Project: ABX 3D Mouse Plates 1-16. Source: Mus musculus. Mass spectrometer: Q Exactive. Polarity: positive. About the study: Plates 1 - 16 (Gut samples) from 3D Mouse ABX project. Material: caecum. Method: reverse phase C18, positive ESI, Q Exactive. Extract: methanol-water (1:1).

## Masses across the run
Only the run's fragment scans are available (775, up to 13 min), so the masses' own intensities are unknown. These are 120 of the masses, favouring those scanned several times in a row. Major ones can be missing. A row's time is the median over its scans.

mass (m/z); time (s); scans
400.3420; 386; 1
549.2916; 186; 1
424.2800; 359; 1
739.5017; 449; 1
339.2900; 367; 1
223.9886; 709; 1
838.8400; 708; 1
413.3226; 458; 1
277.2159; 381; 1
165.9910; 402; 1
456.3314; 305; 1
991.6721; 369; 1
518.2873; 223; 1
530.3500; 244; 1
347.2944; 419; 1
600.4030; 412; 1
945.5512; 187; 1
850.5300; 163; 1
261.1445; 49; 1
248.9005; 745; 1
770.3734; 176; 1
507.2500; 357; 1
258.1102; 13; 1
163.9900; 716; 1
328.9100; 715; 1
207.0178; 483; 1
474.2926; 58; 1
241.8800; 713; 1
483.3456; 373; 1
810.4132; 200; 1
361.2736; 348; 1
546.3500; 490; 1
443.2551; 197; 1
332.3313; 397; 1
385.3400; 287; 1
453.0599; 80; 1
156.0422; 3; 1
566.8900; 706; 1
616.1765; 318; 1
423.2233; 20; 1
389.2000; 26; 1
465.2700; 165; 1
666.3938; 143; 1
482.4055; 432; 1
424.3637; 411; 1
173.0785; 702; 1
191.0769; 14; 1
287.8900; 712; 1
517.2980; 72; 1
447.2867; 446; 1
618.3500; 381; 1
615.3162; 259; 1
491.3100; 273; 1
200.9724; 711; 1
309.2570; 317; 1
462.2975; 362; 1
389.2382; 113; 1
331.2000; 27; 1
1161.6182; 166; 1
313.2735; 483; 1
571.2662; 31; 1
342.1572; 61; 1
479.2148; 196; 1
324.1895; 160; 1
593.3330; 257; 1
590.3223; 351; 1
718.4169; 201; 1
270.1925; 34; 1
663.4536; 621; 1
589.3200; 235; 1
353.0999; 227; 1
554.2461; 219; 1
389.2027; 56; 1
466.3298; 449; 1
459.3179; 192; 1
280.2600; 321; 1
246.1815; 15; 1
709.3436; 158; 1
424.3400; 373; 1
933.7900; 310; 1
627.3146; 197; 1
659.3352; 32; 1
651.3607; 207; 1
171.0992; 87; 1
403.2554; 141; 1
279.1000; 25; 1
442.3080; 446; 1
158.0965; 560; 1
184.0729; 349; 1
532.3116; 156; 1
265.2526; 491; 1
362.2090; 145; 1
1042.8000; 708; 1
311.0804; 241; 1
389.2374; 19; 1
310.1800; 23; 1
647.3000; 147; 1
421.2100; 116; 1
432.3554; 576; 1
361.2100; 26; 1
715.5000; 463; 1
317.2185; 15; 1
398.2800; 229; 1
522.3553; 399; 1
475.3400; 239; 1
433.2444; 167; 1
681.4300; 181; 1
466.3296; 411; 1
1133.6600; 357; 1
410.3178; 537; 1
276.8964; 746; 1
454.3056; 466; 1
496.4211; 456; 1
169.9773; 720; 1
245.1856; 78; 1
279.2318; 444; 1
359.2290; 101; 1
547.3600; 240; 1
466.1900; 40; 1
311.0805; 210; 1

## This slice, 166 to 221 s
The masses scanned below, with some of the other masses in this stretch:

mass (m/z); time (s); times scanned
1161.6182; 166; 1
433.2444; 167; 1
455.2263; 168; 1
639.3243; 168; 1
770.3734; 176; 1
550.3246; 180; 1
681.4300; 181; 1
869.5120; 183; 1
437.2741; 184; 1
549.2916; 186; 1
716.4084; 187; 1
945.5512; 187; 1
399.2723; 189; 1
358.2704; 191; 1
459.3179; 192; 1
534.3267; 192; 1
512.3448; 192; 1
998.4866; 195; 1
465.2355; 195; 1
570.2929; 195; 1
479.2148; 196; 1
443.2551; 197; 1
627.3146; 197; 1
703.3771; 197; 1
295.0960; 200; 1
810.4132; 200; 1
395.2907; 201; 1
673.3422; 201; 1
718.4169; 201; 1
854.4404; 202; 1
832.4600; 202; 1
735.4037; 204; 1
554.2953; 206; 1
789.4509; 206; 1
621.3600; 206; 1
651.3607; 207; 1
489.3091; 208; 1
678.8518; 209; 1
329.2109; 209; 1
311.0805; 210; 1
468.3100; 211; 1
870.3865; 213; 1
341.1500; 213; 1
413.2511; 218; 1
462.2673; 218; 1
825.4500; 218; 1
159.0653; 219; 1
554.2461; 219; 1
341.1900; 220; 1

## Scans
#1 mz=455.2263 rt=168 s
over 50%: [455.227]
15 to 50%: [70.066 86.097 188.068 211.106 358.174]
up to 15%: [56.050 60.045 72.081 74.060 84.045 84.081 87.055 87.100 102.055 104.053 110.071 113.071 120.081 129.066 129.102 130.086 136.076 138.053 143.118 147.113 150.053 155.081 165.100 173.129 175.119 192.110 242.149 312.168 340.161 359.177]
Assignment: Ion C22H32N4NaO5+, likely [M+Na]+ of C22H32N4O5; structure open.
Fragment ions: 455.227 = precursor; 358.174 = C17H25N3NaO4+; 312.168 = C16H23N3NaO2+; 211.106 = C8H16N2NaO3+; 188.068 = C9H11NNaO2+; 150.053 = C6H9NNaO2+; 143.118 = C7H15N2O+; 138.053 = C5H9NNaO2+; 136.076 = C8H10NO+; 130.086 = C6H12NO2+; 129.102 = C6H13N2O+; 120.081 = C8H10N+; 110.071 = C5H8N3+; 102.055 = C4H8NO2+; 86.097 = C5H12N+; 84.081 = C5H10N+; 84.045 = C4H6NO+; 72.081 = C4H10N+; 70.066 = C4H8N+

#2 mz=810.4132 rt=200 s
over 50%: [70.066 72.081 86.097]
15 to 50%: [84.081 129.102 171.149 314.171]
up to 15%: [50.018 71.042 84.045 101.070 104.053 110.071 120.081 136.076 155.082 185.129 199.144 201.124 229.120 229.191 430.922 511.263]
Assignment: Ion formula probably C37H57N9NaO10+. This ion alone may not settle the call.
Fragment ions: 229.191 = C12H25N2O2+; 201.124 = C9H17N2O3+; 199.144 = C10H19N2O2+; 185.129 = C9H17N2O2+; 171.149 = C9H19N2O+; 155.082 = C7H11N2O2+; 136.076 = C8H10NO+; 129.102 = C6H13N2O+; 120.081 = C8H10N+; 110.071 = C5H8N3+; 101.070 = C4H9N2O+; 86.097 = C5H12N+; 84.081 = C5H10N+; 84.045 = C4H6NO+; 72.081 = C4H10N+; 70.066 = C4H8N+

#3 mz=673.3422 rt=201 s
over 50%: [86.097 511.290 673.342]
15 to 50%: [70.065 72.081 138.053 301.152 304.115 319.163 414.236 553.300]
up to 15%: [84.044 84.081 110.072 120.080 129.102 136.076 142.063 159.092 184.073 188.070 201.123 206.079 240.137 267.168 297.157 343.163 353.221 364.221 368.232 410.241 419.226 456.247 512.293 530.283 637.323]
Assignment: Ion formula probably C32H50N4NaO10+.
Fragment ions: 673.342 = precursor; 530.283 = C26H41N3NaO7+; 511.290 = C26H40N4NaO5+; 456.247 = C23H35N3NaO5+; 414.236 = C21H33N3NaO4+; 410.241 = C22H33N3NaO3+; 364.221 = C17H31N3NaO4+; 353.221 = C20H30N2NaO2+; 343.163 = C17H24N2NaO4+; 267.168 = C12H24N2NaO3+; 240.137 = C14H19NNaO+; 206.079 = C9H13NNaO3+; 201.123 = C9H17N2O3+; 188.070 = C9H8N4O+•; 159.092 = C10H11N2+; 142.063 = C8H9NNa+; 138.053 = C5H9NNaO2+; 136.076 = C8H10NO+; 129.102 = C6H13N2O+; 120.080 = C8H10N+; 110.072 = C5H8N3+; 86.097 = C5H12N+; 84.081 = C5H10N+; 84.044 = C4H6NO+; 72.081 = C4H10N+; 70.065 = C4H8N+

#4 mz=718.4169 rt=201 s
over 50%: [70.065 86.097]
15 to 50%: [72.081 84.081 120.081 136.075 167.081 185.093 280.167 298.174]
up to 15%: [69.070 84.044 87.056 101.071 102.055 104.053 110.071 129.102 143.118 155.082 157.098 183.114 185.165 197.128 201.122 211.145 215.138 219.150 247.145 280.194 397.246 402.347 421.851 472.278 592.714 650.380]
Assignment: Ion C35H56N7O9+, likely [M+H]+ of C35H55N7O9; structure open.
Fragment ions: 472.278 = C21H38N5O7+; 397.246 = C19H33N4O5+; 280.167 = C14H22N3O3+; 247.145 = C14H19N2O2+; 219.150 = C13H19N2O+; 185.093 = C8H13N2O3+; 167.081 = C8H11N2O2+; 157.098 = C7H13N2O2+; 136.075 = C8H10NO+; 129.102 = C6H13N2O+; 120.081 = C8H10N+; 110.071 = C5H8N3+; 102.055 = C4H8NO2+; 101.071 = C4H9N2O+; 87.056 = C3H7N2O+; 86.097 = C5H12N+; 84.081 = C5H10N+; 84.044 = C4H6NO+; 72.081 = C4H10N+; 70.065 = C4H8N+

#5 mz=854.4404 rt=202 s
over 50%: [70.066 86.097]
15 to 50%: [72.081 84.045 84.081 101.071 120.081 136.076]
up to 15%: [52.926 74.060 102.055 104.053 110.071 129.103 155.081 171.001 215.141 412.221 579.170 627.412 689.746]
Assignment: Ion formula probably C39H61N9NaO11+. This ion alone may not settle the call.
Fragment ions: 579.170 = C26H28N4NaO10+; 215.141 = C13H20NaO+; 171.001 = C3H4N2NaO5+; 155.081 = C7H11N2O2+; 136.076 = C8H10NO+; 129.103 = C6H13N2O+; 120.081 = C8H10N+; 110.071 = C5H8N3+; 102.055 = C4H8NO2+; 101.071 = C4H9N2O+; 86.097 = C5H12N+; 84.081 = C5H10N+; 84.045 = C4H6NO+; 74.060 = C3H8NO+; 72.081 = C4H10N+; 70.066 = C4H8N+

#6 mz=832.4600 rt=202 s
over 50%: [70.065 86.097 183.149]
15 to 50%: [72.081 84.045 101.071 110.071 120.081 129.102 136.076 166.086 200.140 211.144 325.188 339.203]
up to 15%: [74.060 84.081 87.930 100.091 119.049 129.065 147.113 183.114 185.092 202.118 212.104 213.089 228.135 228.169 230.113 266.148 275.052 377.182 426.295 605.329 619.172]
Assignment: Ion formula probably C39H62N9O11+. This scan alone may not settle the call.
Fragment ions: 605.329 = C29H45N6O8+; 426.295 = C18H36N9O3+; 266.148 = C9H16N9O+; 230.113 = C9H16N3O4+; 228.135 = C10H18N3O3+; 213.089 = C10H9N6+; 211.144 = C11H19N2O2+; 202.118 = C8H16N3O3+; 200.140 = C9H18N3O2+; 185.092 = C8H13N2O3+; 183.149 = C10H19N2O+; 166.086 = C9H12NO2+; 136.076 = C8H10NO+; 129.102 = C6H13N2O+; 120.081 = C8H10N+; 110.071 = C5H8N3+; 101.071 = C4H9N2O+; 86.097 = C5H12N+; 84.081 = C5H10N+; 84.045 = C4H6NO+; 72.081 = C4H10N+; 70.065 = C4H8N+

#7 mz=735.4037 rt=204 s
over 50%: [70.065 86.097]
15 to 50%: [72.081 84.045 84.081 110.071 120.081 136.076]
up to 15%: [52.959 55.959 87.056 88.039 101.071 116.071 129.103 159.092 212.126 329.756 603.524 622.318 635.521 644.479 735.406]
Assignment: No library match. No formula scored well. By mass alone: 159.092 C10H11N2+, 136.076 C8H10NO+, 129.103 C6H13N2O+, 120.081 C8H10N+, 116.071 C5H10NO2+, 110.071 C5H8N3+, 101.071 C4H9N2O+, 88.039 C3H6NO2+, 87.056 C3H7N2O+, 86.097 C5H12N+, 84.081 C5H10N+, 84.045 C4H6NO+, 72.081 C4H10N+, 70.065 C4H8N+. Possible markers: 136.076 (tyrosine immonium), 120.081 (phenylalanine immonium), 110.071 (histidine immonium).

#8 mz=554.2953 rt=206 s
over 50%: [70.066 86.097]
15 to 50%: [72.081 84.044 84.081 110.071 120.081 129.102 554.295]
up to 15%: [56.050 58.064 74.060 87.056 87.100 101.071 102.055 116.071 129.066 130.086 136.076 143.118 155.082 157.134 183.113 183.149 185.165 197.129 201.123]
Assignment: Ion formula probably C24H45KN5O7+. This ion alone may not settle the call.
Fragment ions: 554.295 = precursor; 157.134 = C8H17N2O+; 136.076 = C8H10NO+; 129.102 = C6H13N2O+; 120.081 = C8H10N+; 110.071 = C5H8N3+; 102.055 = C4H8NO2+; 101.071 = C4H9N2O+; 86.097 = C5H12N+; 84.081 = C5H10N+; 84.044 = C4H6NO+; 72.081 = C4H10N+; 70.066 = C4H8N+

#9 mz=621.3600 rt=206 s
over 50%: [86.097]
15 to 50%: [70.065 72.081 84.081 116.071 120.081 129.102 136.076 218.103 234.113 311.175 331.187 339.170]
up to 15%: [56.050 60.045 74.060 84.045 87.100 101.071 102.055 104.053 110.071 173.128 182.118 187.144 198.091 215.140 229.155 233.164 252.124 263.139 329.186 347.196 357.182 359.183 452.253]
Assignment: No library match. Formula candidates: C29H53N2O12+ 0.20. By mass alone: 136.076 C8H10NO+, 129.102 C6H13N2O+, 120.081 C8H10N+, 116.071 C5H10NO2+, 110.071 C5H8N3+, 102.055 C4H8NO2+, 101.071 C4H9N2O+, 86.097 C5H12N+, 84.081 C5H10N+, 84.045 C4H6NO+, 74.060 C3H8NO+, 72.081 C4H10N+, 70.065 C4H8N+. Possible markers: 136.076 (tyrosine immonium), 120.081 (phenylalanine immonium), 86.097 (leucine or isoleucine immonium).

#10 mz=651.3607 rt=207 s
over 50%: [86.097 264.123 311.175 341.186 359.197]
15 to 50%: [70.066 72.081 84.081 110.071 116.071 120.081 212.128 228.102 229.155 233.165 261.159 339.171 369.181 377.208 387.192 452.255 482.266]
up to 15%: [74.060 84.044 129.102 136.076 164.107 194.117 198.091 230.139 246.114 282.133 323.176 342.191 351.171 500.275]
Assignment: Ion formula probably C32H51N4O10+.
Fragment ions: 500.275 = C27H38N3O6+; 482.266 = C29H38O6+•; 452.255 = C28H36O5+•; 387.192 = C21H27N2O5+; 377.208 = C20H29N2O5+; 369.181 = C21H25N2O4+; 359.197 = C20H27N2O4+; 351.171 = C21H23N2O3+; 341.186 = C20H25N2O3+; 339.171 = C20H23N2O3+; 323.176 = C20H23N2O2+; 311.175 = C19H23N2O2+; 282.133 = C14H20NO5+; 264.123 = C14H18NO4+; 261.159 = C15H21N2O2+; 233.165 = C14H21N2O+; 230.139 = C11H20NO4+; 229.155 = C11H21N2O3+; 228.102 = C14H14NO2+; 212.128 = C11H18NO3+; 198.091 = C13H12NO+; 194.117 = C11H16NO2+; 164.107 = C10H14NO+; 136.076 = C8H10NO+; 129.102 = C6H13N2O+; 120.081 = C8H10N+; 116.071 = C5H10NO2+; 110.071 = C5H8N3+; 86.097 = C5H12N+; 84.081 = C5H10N+; 84.044 = C4H6NO+; 74.060 = C3H8NO+; 72.081 = C4H10N+; 70.066 = C4H8N+

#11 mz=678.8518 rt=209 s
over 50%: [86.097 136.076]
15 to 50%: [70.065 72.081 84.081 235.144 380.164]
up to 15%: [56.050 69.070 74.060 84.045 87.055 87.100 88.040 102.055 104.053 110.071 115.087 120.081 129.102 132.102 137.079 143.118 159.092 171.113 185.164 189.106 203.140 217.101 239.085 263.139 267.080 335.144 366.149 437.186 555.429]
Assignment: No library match. No formula scored well. By mass alone: 171.113 C8H15N2O2+, 136.076 C8H10NO+, 129.102 C6H13N2O+, 120.081 C8H10N+, 110.071 C5H8N3+, 86.097 C5H12N+, 84.081 C5H10N+, 84.045 C4H6NO+, 72.081 C4H10N+, 70.065 C4H8N+. Possible markers: 136.076 (tyrosine immonium), 86.097 (leucine or isoleucine immonium), 84.081 (lysine or pipecolate immonium).

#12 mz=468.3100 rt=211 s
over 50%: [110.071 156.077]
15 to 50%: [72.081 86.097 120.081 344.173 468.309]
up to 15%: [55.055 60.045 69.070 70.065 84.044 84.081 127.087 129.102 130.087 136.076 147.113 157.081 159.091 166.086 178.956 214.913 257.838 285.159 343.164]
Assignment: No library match. No formula scored well. By mass alone: 156.077 C6H10N3O2+, 120.081 C8H10N+, 110.071 C5H8N3+, 86.097 C5H12N+, 84.081 C5H10N+, 72.081 C4H10N+, 70.065 C4H8N+. Possible markers: 120.081 (phenylalanine immonium), 110.071 (histidine immonium), 86.097 (leucine or isoleucine immonium).

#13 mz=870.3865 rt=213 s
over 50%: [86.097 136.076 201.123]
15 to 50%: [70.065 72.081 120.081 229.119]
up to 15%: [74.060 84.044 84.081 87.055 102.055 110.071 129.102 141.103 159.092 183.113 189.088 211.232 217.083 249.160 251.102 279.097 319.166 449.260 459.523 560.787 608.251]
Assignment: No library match. No formula scored well. By mass alone: 159.092 C10H11N2+, 141.103 C7H13N2O+, 136.076 C8H10NO+, 129.102 C6H13N2O+, 120.081 C8H10N+, 110.071 C5H8N3+, 102.055 C4H8NO2+, 87.055 C3H7N2O+, 86.097 C5H12N+, 84.081 C5H10N+, 84.044 C4H6NO+, 74.060 C3H8NO+, 72.081 C4H10N+, 70.065 C4H8N+. Possible markers: 136.076 (tyrosine immonium), 120.081 (phenylalanine immonium), 86.097 (leucine or isoleucine immonium).

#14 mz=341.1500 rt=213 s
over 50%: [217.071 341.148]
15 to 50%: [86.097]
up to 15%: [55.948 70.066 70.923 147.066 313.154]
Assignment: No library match. No formula scored well. By mass alone: 86.097 C5H12N+, 70.066 C4H8N+. Possible markers: 86.097 (leucine or isoleucine immonium), 70.066 (proline immonium).

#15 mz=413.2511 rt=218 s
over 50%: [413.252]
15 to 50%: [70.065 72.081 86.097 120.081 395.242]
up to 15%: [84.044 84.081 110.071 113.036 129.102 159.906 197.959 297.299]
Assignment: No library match. Formula candidates: C18H33N6O5+ 0.30. Mass differences fit H2O to 395.242. By mass alone: 129.102 C6H13N2O+, 120.081 C8H10N+, 110.071 C5H8N3+, 86.097 C5H12N+, 84.081 C5H10N+, 84.044 C4H6NO+, 72.081 C4H10N+, 70.065 C4H8N+. Possible markers: 120.081 (phenylalanine immonium), 86.097 (leucine or isoleucine immonium), 70.065 (proline immonium).

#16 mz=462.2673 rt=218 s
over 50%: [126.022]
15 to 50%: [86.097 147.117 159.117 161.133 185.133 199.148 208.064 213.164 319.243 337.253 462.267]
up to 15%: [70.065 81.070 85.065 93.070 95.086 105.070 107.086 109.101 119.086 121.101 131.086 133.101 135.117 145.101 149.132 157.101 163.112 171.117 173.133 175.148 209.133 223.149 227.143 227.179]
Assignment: Ion formula probably C26H40NO4S+.
Fragment ions: 462.267 = precursor; 337.253 = C24H33O+; 319.243 = C24H31+; 227.179 = C17H23+; 227.143 = C16H19O+; 223.149 = C17H19+; 213.164 = C16H21+; 209.133 = C16H17+; 208.064 = C7H14NO4S+; 199.148 = C15H19+; 185.133 = C14H17+; 175.148 = C13H19+; 173.133 = C13H17+; 171.117 = C13H15+; 163.112 = C11H15O+; 161.133 = C12H17+; 159.117 = C12H15+; 157.101 = C12H13+; 149.132 = C11H17+; 147.117 = C11H15+; 145.101 = C11H13+; 135.117 = C10H15+; 133.101 = C10H13+; 131.086 = C10H11+; 126.022 = C2H8NO3S+; 121.101 = C9H13+; 119.086 = C9H11+; 109.101 = C8H13+; 107.086 = C8H11+; 105.070 = C8H9+; 95.086 = C7H11+; 93.070 = C7H9+; 86.097 = C5H12N+; 85.065 = C5H9O+; 81.070 = C6H9+; 70.065 = C4H8N+

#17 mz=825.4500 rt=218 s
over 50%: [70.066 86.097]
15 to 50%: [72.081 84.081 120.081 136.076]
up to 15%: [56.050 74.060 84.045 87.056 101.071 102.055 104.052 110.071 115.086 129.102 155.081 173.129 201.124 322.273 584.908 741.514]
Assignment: Ion formula probably C41H61N8O10+. This scan alone may not settle the call.
Fragment ions: 201.124 = C9H17N2O3+; 173.129 = C8H17N2O2+; 155.081 = C7H11N2O2+; 136.076 = C8H10NO+; 129.102 = C6H13N2O+; 120.081 = C8H10N+; 115.086 = C5H11N2O+; 110.071 = C5H8N3+; 102.055 = C4H8NO2+; 101.071 = C4H9N2O+; 87.056 = C3H7N2O+; 86.097 = C5H12N+; 84.081 = C5H10N+; 84.045 = C4H6NO+; 74.060 = C3H8NO+; 72.081 = C4H10N+; 70.066 = C4H8N+; 56.050 = C3H6N+

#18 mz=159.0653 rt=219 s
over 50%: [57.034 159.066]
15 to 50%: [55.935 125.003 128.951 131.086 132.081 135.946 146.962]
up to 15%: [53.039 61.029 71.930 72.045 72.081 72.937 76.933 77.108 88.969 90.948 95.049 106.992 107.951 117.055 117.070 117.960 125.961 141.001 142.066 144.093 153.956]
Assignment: Ion formula probably C7H11O4+.

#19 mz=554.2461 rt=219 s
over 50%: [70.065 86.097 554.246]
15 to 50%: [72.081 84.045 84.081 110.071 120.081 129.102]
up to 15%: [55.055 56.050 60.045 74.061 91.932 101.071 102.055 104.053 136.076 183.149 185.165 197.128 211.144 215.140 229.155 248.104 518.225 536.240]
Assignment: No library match. Formula candidates: C24H36N5O10+ 0.09. By mass alone: 136.076 C8H10NO+, 129.102 C6H13N2O+, 120.081 C8H10N+, 110.071 C5H8N3+, 102.055 C4H8NO2+, 101.071 C4H9N2O+, 86.097 C5H12N+, 84.081 C5H10N+, 84.045 C4H6NO+, 72.081 C4H10N+, 70.065 C4H8N+. Possible markers: 120.081 (phenylalanine immonium), 110.071 (histidine immonium), 86.097 (leucine or isoleucine immonium).

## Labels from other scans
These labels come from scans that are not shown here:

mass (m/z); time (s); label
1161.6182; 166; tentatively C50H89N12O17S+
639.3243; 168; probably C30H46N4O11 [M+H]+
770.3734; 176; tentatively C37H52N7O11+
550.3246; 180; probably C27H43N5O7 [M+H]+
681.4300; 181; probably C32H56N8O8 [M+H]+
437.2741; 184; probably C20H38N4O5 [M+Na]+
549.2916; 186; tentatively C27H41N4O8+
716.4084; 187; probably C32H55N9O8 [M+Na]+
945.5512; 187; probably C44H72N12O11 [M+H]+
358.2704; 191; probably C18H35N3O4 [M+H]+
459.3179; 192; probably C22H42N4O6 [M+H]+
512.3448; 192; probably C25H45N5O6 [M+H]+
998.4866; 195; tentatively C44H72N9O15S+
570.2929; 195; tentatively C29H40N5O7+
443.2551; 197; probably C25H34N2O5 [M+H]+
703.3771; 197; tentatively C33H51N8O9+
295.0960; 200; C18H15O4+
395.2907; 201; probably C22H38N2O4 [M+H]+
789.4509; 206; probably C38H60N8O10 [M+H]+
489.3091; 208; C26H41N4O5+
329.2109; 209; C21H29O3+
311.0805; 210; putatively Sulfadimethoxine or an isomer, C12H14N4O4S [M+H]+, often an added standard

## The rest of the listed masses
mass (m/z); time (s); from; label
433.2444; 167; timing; probably [M+H]+ of the molecule that gives 455.2263 (C22H32N4O5)
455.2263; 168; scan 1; probably C22H32N4O5 [M+Na]+
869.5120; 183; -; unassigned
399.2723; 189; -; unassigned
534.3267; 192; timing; probably [M+Na]+ of the molecule that gives 512.3448 (C25H45N5O6)
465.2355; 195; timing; probably [M+Na]+ of the molecule that gives 443.2551 (C25H34N2O5)
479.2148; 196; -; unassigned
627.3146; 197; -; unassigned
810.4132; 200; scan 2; tentatively C37H57N9NaO10+
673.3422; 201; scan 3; tentatively C32H50N4NaO10+
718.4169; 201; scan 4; probably C35H55N7O9 [M+H]+
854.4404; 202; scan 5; tentatively C39H61N9NaO11+
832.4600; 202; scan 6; tentatively C39H62N9O11+
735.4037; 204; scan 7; unassigned
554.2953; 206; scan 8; tentatively C24H45KN5O7+
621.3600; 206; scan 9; unassigned
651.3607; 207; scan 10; tentatively C32H51N4O10+
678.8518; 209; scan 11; unassigned
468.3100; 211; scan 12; unassigned
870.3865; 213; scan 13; unassigned
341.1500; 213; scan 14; unassigned
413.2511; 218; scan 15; unassigned
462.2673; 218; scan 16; tentatively C26H40NO4S+
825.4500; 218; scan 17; tentatively C41H61N8O10+
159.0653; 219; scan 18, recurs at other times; tentatively C7H11O4+ (perhaps background, or a peak's tail)
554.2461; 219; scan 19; unassigned
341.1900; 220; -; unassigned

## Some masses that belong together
- At 168 s, 2 masses probably come from one molecule, C22H32N4O5: 455.2263 [M+Na]+ and 433.2444 [M+H]+.
- At 192 s, 2 masses probably come from one molecule, C25H45N5O6: 512.3448 [M+H]+ and 534.3267 [M+Na]+.
- At 197 s, 2 masses probably come from one molecule, C25H34N2O5: 443.2551 [M+H]+ and 465.2355 [M+Na]+.